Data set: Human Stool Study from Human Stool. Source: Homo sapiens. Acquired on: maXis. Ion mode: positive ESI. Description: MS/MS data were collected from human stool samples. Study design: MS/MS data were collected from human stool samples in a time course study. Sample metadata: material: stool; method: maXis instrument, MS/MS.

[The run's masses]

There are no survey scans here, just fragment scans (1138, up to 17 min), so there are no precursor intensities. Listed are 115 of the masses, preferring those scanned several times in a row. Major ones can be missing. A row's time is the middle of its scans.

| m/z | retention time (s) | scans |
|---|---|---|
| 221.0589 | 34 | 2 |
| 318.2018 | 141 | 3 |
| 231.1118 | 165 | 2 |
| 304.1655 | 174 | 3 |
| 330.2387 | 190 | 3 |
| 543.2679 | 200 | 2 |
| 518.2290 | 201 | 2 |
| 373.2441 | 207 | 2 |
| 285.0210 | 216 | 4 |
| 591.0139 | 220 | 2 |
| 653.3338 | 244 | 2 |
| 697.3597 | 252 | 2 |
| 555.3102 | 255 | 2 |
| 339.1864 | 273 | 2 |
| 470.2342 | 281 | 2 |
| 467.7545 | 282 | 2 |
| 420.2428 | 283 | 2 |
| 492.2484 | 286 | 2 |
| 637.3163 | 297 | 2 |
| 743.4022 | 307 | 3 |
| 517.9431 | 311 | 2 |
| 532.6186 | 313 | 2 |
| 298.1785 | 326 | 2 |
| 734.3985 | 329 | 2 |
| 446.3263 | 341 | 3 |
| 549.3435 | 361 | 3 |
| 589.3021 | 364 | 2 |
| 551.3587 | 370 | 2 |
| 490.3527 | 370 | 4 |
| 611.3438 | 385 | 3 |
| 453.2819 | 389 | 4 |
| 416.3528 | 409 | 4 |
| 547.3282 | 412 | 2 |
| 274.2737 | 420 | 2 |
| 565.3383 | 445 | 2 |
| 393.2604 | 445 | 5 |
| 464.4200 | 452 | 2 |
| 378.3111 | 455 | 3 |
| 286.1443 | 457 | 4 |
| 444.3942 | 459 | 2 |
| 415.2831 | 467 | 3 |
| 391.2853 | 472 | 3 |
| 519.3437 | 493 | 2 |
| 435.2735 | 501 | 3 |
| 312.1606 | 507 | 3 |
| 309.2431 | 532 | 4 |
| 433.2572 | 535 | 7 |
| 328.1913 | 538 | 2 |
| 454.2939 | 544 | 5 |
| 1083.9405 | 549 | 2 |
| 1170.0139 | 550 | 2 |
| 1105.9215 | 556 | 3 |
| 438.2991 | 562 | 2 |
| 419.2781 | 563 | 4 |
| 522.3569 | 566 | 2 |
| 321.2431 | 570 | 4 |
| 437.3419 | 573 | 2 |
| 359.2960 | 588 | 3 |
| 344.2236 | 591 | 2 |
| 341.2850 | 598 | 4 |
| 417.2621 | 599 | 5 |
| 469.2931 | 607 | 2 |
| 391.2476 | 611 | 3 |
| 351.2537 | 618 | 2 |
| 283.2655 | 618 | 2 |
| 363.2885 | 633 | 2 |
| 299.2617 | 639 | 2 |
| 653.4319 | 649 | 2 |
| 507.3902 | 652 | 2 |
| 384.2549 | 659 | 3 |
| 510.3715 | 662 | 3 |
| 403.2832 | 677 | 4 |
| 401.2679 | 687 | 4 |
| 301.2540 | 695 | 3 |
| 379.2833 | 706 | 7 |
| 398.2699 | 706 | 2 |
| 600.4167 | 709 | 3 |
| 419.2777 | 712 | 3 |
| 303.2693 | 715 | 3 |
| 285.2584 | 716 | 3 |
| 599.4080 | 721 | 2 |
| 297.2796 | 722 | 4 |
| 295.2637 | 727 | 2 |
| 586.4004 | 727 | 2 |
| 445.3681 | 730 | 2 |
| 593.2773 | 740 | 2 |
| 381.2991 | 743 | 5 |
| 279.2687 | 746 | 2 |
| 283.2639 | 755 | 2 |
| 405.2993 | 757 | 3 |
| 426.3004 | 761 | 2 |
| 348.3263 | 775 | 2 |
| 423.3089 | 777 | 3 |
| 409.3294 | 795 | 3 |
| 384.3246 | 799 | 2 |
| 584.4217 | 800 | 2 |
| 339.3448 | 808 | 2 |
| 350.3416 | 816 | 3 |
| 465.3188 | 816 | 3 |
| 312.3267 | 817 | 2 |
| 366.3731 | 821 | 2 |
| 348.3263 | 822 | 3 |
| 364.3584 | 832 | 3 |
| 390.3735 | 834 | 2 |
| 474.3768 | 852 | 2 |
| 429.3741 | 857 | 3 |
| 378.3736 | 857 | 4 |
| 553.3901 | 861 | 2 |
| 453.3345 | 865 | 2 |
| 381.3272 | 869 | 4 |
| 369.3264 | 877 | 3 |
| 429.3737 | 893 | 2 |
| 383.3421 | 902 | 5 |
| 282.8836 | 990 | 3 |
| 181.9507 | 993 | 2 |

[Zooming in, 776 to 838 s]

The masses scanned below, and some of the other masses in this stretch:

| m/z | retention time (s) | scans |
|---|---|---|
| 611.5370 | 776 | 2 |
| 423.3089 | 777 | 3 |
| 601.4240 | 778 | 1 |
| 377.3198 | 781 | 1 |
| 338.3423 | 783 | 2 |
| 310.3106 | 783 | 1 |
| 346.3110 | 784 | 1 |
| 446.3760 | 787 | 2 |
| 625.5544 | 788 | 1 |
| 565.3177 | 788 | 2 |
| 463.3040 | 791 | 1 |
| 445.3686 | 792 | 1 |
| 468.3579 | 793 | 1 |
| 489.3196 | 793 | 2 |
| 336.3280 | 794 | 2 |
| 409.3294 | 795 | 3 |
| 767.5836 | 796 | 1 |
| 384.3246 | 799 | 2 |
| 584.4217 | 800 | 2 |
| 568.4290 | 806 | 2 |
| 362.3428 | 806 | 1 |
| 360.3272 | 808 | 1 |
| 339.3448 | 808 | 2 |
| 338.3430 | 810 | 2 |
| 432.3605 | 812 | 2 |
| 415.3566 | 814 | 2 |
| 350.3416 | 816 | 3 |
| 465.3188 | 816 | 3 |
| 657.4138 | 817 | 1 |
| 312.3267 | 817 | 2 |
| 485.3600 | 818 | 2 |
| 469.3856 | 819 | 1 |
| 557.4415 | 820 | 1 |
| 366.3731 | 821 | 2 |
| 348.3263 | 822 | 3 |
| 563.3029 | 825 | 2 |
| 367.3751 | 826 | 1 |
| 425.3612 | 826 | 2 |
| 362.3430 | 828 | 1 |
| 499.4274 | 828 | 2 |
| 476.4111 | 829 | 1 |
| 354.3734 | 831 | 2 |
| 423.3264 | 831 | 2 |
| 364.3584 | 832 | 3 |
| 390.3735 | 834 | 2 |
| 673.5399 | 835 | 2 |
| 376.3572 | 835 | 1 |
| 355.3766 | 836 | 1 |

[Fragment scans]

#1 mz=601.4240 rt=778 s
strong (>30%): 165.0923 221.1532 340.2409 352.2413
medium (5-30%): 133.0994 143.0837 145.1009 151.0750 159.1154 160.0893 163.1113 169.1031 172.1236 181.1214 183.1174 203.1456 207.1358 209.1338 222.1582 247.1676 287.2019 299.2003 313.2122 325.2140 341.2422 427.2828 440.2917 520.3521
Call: Ion formula probably C40H57O4+.
Peak formulas, by exact mass: m/z 440.2917 C28H40O4+•; m/z 352.2413 C24H32O2+•; m/z 340.2409 C23H32O2+•; m/z 299.2003 C20H27O2+; m/z 287.2019 C19H27O2+; m/z 221.1532 C14H21O2+; m/z 209.1338 C16H17+; m/z 183.1174 C14H15+; m/z 169.1031 C13H13+; m/z 165.0923 C10H13O2+; m/z 160.0893 C11H12O+•; m/z 151.0750 C9H11O2+; m/z 145.1009 C11H13+

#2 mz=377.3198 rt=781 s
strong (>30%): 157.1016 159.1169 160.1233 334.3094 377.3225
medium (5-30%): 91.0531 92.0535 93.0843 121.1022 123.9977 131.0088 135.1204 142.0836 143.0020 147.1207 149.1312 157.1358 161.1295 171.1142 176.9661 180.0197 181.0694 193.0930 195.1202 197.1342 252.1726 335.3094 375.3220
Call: Precursor loses C2H2O to 335.3094. Small ions: 159.1169 C12H15+, 157.1016 C12H13+, 121.1022 C9H13+.

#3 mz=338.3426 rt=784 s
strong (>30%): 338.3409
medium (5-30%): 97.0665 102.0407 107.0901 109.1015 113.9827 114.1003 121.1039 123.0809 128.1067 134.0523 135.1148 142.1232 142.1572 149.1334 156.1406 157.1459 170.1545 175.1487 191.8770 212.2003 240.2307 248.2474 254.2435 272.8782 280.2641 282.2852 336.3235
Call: C22H44NO+; most likely C22H43NO as [M+H]+. No structure assigned.

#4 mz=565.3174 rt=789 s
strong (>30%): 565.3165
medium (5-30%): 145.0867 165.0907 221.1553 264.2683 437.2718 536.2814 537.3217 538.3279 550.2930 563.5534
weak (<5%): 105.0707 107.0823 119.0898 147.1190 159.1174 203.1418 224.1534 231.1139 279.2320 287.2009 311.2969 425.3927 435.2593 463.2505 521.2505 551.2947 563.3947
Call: Precursor loses CO to 537.3217. Small ions: 159.1174 C12H15+, 105.0707 C8H9+.

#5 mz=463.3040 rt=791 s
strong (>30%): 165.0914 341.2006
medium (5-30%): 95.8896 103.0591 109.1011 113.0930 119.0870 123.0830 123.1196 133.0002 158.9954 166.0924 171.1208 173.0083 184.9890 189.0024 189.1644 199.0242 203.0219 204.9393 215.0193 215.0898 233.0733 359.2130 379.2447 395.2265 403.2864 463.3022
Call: Small ions: 119.0870 C9H11+, 109.1011 C8H13+.

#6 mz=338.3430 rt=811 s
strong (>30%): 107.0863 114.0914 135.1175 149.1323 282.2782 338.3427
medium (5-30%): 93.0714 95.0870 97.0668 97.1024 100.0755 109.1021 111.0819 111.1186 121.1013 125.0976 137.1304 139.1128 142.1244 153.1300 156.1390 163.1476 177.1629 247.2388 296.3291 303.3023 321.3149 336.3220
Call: Composition C22H44NO+; not identified further. Likely class: Fatty Acyls.
Peak formulas, by exact mass: m/z 338.3427 precursor; m/z 321.3149 C22H41O+; m/z 156.1390 C9H18NO+; m/z 149.1323 C11H17+; m/z 139.1128 C9H15O+; m/z 135.1175 C10H15+; m/z 125.0976 C8H13O+; m/z 121.1013 C9H13+; m/z 114.0914 C6H12NO+; m/z 111.0819 C7H11O+; m/z 109.1021 C8H13+; m/z 107.0863 C8H11+; m/z 100.0755 C5H10NO+; m/z 97.1024 C7H13+; m/z 95.0870 C7H11+

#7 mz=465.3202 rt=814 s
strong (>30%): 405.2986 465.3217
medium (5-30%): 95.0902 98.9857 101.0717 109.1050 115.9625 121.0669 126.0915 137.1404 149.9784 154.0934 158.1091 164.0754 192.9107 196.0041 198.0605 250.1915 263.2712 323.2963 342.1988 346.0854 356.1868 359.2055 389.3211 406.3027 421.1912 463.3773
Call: Precursor loses C2H4O2 to 405.2986. Small ions: 101.0717 C4H9N2O+.

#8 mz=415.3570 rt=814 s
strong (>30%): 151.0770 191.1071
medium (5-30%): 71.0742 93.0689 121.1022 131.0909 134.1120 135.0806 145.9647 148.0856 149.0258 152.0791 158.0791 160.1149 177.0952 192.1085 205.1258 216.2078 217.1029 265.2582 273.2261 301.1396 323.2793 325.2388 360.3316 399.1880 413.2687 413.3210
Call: Ion formula probably C28H47O2+. Some main peaks are unassigned, so the spectrum may be mixed.

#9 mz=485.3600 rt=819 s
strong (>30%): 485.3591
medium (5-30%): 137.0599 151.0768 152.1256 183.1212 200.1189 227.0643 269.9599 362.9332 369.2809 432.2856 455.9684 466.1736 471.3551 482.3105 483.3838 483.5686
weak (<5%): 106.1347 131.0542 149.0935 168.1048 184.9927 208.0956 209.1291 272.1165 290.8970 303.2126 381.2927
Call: Composition C29H50NaO4+; not identified further. This ion alone may not settle the call.

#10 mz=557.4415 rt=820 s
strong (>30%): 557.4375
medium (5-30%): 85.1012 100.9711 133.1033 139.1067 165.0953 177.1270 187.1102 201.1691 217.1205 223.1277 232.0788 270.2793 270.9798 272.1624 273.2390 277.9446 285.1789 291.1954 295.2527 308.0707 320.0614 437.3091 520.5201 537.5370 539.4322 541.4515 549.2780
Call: Precursor loses H2O to 539.4322. Small ions: 85.1012 C6H13+.

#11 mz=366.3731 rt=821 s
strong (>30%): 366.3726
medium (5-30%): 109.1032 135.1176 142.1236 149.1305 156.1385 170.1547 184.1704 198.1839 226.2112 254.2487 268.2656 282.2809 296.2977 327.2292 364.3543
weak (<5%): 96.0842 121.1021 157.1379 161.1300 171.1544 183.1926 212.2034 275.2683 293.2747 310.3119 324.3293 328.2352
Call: C24H48NO+; most likely C24H47NO as [M+H]+. No structure assigned.

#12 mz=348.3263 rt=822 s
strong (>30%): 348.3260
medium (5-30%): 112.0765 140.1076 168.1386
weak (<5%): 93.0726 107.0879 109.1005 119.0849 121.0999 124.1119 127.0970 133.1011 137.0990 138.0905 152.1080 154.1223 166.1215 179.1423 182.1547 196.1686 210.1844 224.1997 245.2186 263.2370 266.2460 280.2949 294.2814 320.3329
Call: Ion formula probably C23H42NO+.
Peak formulas, by exact mass: m/z 348.3260 precursor; m/z 320.3329 C22H42N+; m/z 294.2814 C19H36NO+; m/z 263.2370 C18H31O+; m/z 182.1547 C11H20NO+; m/z 168.1386 C10H18NO+; m/z 154.1223 C9H16NO+; m/z 152.1080 C9H14NO+; m/z 140.1076 C8H14NO+; m/z 133.1011 C10H13+; m/z 124.1119 C8H14N+; m/z 112.0765 C6H10NO+

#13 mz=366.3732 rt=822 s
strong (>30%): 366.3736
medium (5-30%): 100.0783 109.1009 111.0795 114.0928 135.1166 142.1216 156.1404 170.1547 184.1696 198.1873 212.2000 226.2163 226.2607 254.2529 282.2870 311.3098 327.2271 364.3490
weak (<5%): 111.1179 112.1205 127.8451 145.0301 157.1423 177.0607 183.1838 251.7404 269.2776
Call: C24H48NO+; most likely C24H47NO as [M+H]+. No structure assigned.

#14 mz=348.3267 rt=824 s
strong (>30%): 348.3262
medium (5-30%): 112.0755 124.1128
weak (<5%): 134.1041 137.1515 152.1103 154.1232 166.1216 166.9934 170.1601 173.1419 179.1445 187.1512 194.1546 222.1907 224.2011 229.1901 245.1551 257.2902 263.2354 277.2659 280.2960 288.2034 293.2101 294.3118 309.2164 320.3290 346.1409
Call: Ion formula probably C23H42NO+.

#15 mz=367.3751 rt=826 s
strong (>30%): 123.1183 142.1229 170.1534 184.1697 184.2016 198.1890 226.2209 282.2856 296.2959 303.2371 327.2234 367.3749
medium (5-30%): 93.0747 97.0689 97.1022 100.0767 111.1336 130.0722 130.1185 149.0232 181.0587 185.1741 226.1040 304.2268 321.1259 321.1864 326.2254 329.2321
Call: Small ions: 123.1183 C9H15+, 100.0767 C5H10NO+, 97.1022 C7H13+.

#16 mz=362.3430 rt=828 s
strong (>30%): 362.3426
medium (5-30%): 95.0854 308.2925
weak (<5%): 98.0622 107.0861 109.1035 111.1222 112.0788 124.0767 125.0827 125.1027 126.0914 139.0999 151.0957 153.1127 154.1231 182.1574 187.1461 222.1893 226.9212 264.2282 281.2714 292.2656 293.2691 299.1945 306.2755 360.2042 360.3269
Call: Small ions: 124.0767 C7H10NO+, 107.0861 C8H11+, 95.0854 C7H11+.

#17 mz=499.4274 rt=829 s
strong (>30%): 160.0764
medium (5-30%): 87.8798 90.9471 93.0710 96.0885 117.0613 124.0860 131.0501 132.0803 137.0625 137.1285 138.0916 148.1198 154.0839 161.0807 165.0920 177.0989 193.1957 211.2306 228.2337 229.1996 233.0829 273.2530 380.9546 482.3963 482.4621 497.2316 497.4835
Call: [M+H]+ of C32H54N2O2; probably N-behenoyl-5-hydroxytryptamide, CCCCCCCCCCCCCCCCCCCCCC(=O)NCCc1c[nH]c2ccc(O)cc12 or a near isomer.
Chance of each structure for C32H54N2O2 [M+H]+: N-behenoyl-5-hydroxytryptamide, CCCCCCCCCCCCCCCCCCCCCC(=O)NCCc1c[nH]c2ccc(O)cc12: 0.43; not listed: 0.57
Peak formulas, by exact mass: m/z 273.2530 C15H33N2O2+; m/z 228.2337 C14H30NO+; m/z 193.1957 C14H25+; m/z 165.0920 C10H13O2+; m/z 160.0764 C10H10NO+; m/z 138.0916 C8H12NO+; m/z 132.0803 C9H10N+; m/z 131.0501 C9H7O+; m/z 93.0710 C7H9+

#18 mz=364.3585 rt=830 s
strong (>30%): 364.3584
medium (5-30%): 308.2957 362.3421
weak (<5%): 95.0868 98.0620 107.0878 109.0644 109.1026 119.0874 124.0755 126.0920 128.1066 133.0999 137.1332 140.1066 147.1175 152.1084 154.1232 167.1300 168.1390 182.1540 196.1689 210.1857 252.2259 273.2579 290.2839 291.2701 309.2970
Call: Composition C24H46NO+; not identified further.
Peak formulas, by exact mass: m/z 364.3584 precursor; m/z 308.2957 C20H38NO+; m/z 291.2701 C20H35O+; m/z 290.2839 C20H36N+; m/z 210.1857 C13H24NO+; m/z 182.1540 C11H20NO+; m/z 168.1390 C10H18NO+; m/z 154.1232 C9H16NO+; m/z 152.1084 C9H14NO+; m/z 147.1175 C11H15+; m/z 140.1066 C8H14NO+; m/z 137.1332 C10H17+; m/z 128.1066 C7H14NO+; m/z 126.0920 C7H12NO+; m/z 124.0755 C7H10NO+; m/z 109.1026 C8H13+; m/z 109.0644 C7H9O+; m/z 95.0868 C7H11+

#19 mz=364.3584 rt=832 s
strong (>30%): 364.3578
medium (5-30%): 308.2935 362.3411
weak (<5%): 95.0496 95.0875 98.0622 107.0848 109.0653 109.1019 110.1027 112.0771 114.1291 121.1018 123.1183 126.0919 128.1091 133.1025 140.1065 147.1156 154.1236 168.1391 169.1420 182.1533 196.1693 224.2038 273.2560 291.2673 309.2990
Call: Composition C24H46NO+; not identified further.

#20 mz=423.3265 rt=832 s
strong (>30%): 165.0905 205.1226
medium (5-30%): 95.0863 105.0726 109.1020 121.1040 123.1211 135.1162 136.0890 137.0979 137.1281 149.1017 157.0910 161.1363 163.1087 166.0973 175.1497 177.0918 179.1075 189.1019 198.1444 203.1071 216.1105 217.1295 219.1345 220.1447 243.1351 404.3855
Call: Ion formula probably C29H43O2+.

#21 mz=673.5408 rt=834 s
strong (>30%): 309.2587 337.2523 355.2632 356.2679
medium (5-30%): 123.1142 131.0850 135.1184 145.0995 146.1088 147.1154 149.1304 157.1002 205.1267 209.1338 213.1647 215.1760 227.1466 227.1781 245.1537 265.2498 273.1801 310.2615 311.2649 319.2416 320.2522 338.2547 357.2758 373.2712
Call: Small ions: 135.1184 C10H15+. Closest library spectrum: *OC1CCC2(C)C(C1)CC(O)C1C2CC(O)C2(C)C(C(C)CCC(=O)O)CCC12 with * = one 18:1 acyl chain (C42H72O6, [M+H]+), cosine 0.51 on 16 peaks; too weak to name it.

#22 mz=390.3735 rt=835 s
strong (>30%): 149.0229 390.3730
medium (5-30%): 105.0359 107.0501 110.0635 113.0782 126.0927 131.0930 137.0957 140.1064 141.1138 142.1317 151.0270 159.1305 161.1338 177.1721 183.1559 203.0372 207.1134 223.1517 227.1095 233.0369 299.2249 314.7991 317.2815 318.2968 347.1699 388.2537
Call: Small ions: 161.1338 C12H17+, 126.0927 C7H12NO+, 107.0501 C7H7O+.

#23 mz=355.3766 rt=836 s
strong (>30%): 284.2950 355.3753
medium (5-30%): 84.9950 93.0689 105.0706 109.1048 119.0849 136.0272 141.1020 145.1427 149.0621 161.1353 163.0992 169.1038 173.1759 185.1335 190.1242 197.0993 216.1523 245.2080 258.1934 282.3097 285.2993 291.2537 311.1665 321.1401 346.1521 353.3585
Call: Small ions: 105.0706 C8H9+.

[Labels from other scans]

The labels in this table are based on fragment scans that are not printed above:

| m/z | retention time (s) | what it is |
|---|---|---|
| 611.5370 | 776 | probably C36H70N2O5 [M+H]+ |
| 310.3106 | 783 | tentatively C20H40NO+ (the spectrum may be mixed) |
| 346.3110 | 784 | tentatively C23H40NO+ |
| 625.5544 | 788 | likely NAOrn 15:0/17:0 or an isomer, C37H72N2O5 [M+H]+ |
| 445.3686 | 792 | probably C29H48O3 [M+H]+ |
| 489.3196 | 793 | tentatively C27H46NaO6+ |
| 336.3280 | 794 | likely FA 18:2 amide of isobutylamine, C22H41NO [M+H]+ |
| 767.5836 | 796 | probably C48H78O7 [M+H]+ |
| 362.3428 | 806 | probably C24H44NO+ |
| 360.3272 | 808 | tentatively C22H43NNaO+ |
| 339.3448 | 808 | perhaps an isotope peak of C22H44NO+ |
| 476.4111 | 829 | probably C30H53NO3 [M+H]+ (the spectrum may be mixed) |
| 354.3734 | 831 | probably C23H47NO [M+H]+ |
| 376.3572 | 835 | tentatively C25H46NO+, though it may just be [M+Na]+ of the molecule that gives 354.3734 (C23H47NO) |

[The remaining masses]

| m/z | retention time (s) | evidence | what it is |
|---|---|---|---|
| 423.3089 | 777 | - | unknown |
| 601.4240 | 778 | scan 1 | tentatively C40H57O4+ |
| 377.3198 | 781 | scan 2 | unknown |
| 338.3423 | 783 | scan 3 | probably C22H43NO [M+H]+ |
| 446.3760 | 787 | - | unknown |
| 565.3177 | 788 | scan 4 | unknown |
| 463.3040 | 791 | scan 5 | unknown |
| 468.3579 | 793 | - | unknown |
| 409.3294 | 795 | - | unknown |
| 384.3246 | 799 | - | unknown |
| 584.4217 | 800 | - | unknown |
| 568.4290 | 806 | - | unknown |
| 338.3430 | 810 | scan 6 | C22H44NO+ |
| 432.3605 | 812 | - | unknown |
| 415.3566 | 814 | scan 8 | tentatively C28H47O2+ (the spectrum may be mixed) |
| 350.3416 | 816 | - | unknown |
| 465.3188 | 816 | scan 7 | unknown |
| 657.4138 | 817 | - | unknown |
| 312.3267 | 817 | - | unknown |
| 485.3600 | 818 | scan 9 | probably C29H50NaO4+ |
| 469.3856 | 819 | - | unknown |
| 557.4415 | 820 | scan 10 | unknown |
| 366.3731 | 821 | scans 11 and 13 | probably C24H47NO [M+H]+ |
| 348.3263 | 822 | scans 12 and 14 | tentatively C23H42NO+ |
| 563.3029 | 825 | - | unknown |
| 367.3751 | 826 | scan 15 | unknown |
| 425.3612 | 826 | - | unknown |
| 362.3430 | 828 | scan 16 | unknown |
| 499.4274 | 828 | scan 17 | likely N-behenoyl-5-hydroxytryptamide or an isomer, C32H54N2O2 [M+H]+ |
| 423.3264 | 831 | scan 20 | tentatively C29H43O2+ |
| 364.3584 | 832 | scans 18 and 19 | C24H46NO+ |
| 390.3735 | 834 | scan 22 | unknown |
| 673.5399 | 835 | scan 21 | unknown |
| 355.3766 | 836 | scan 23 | unknown |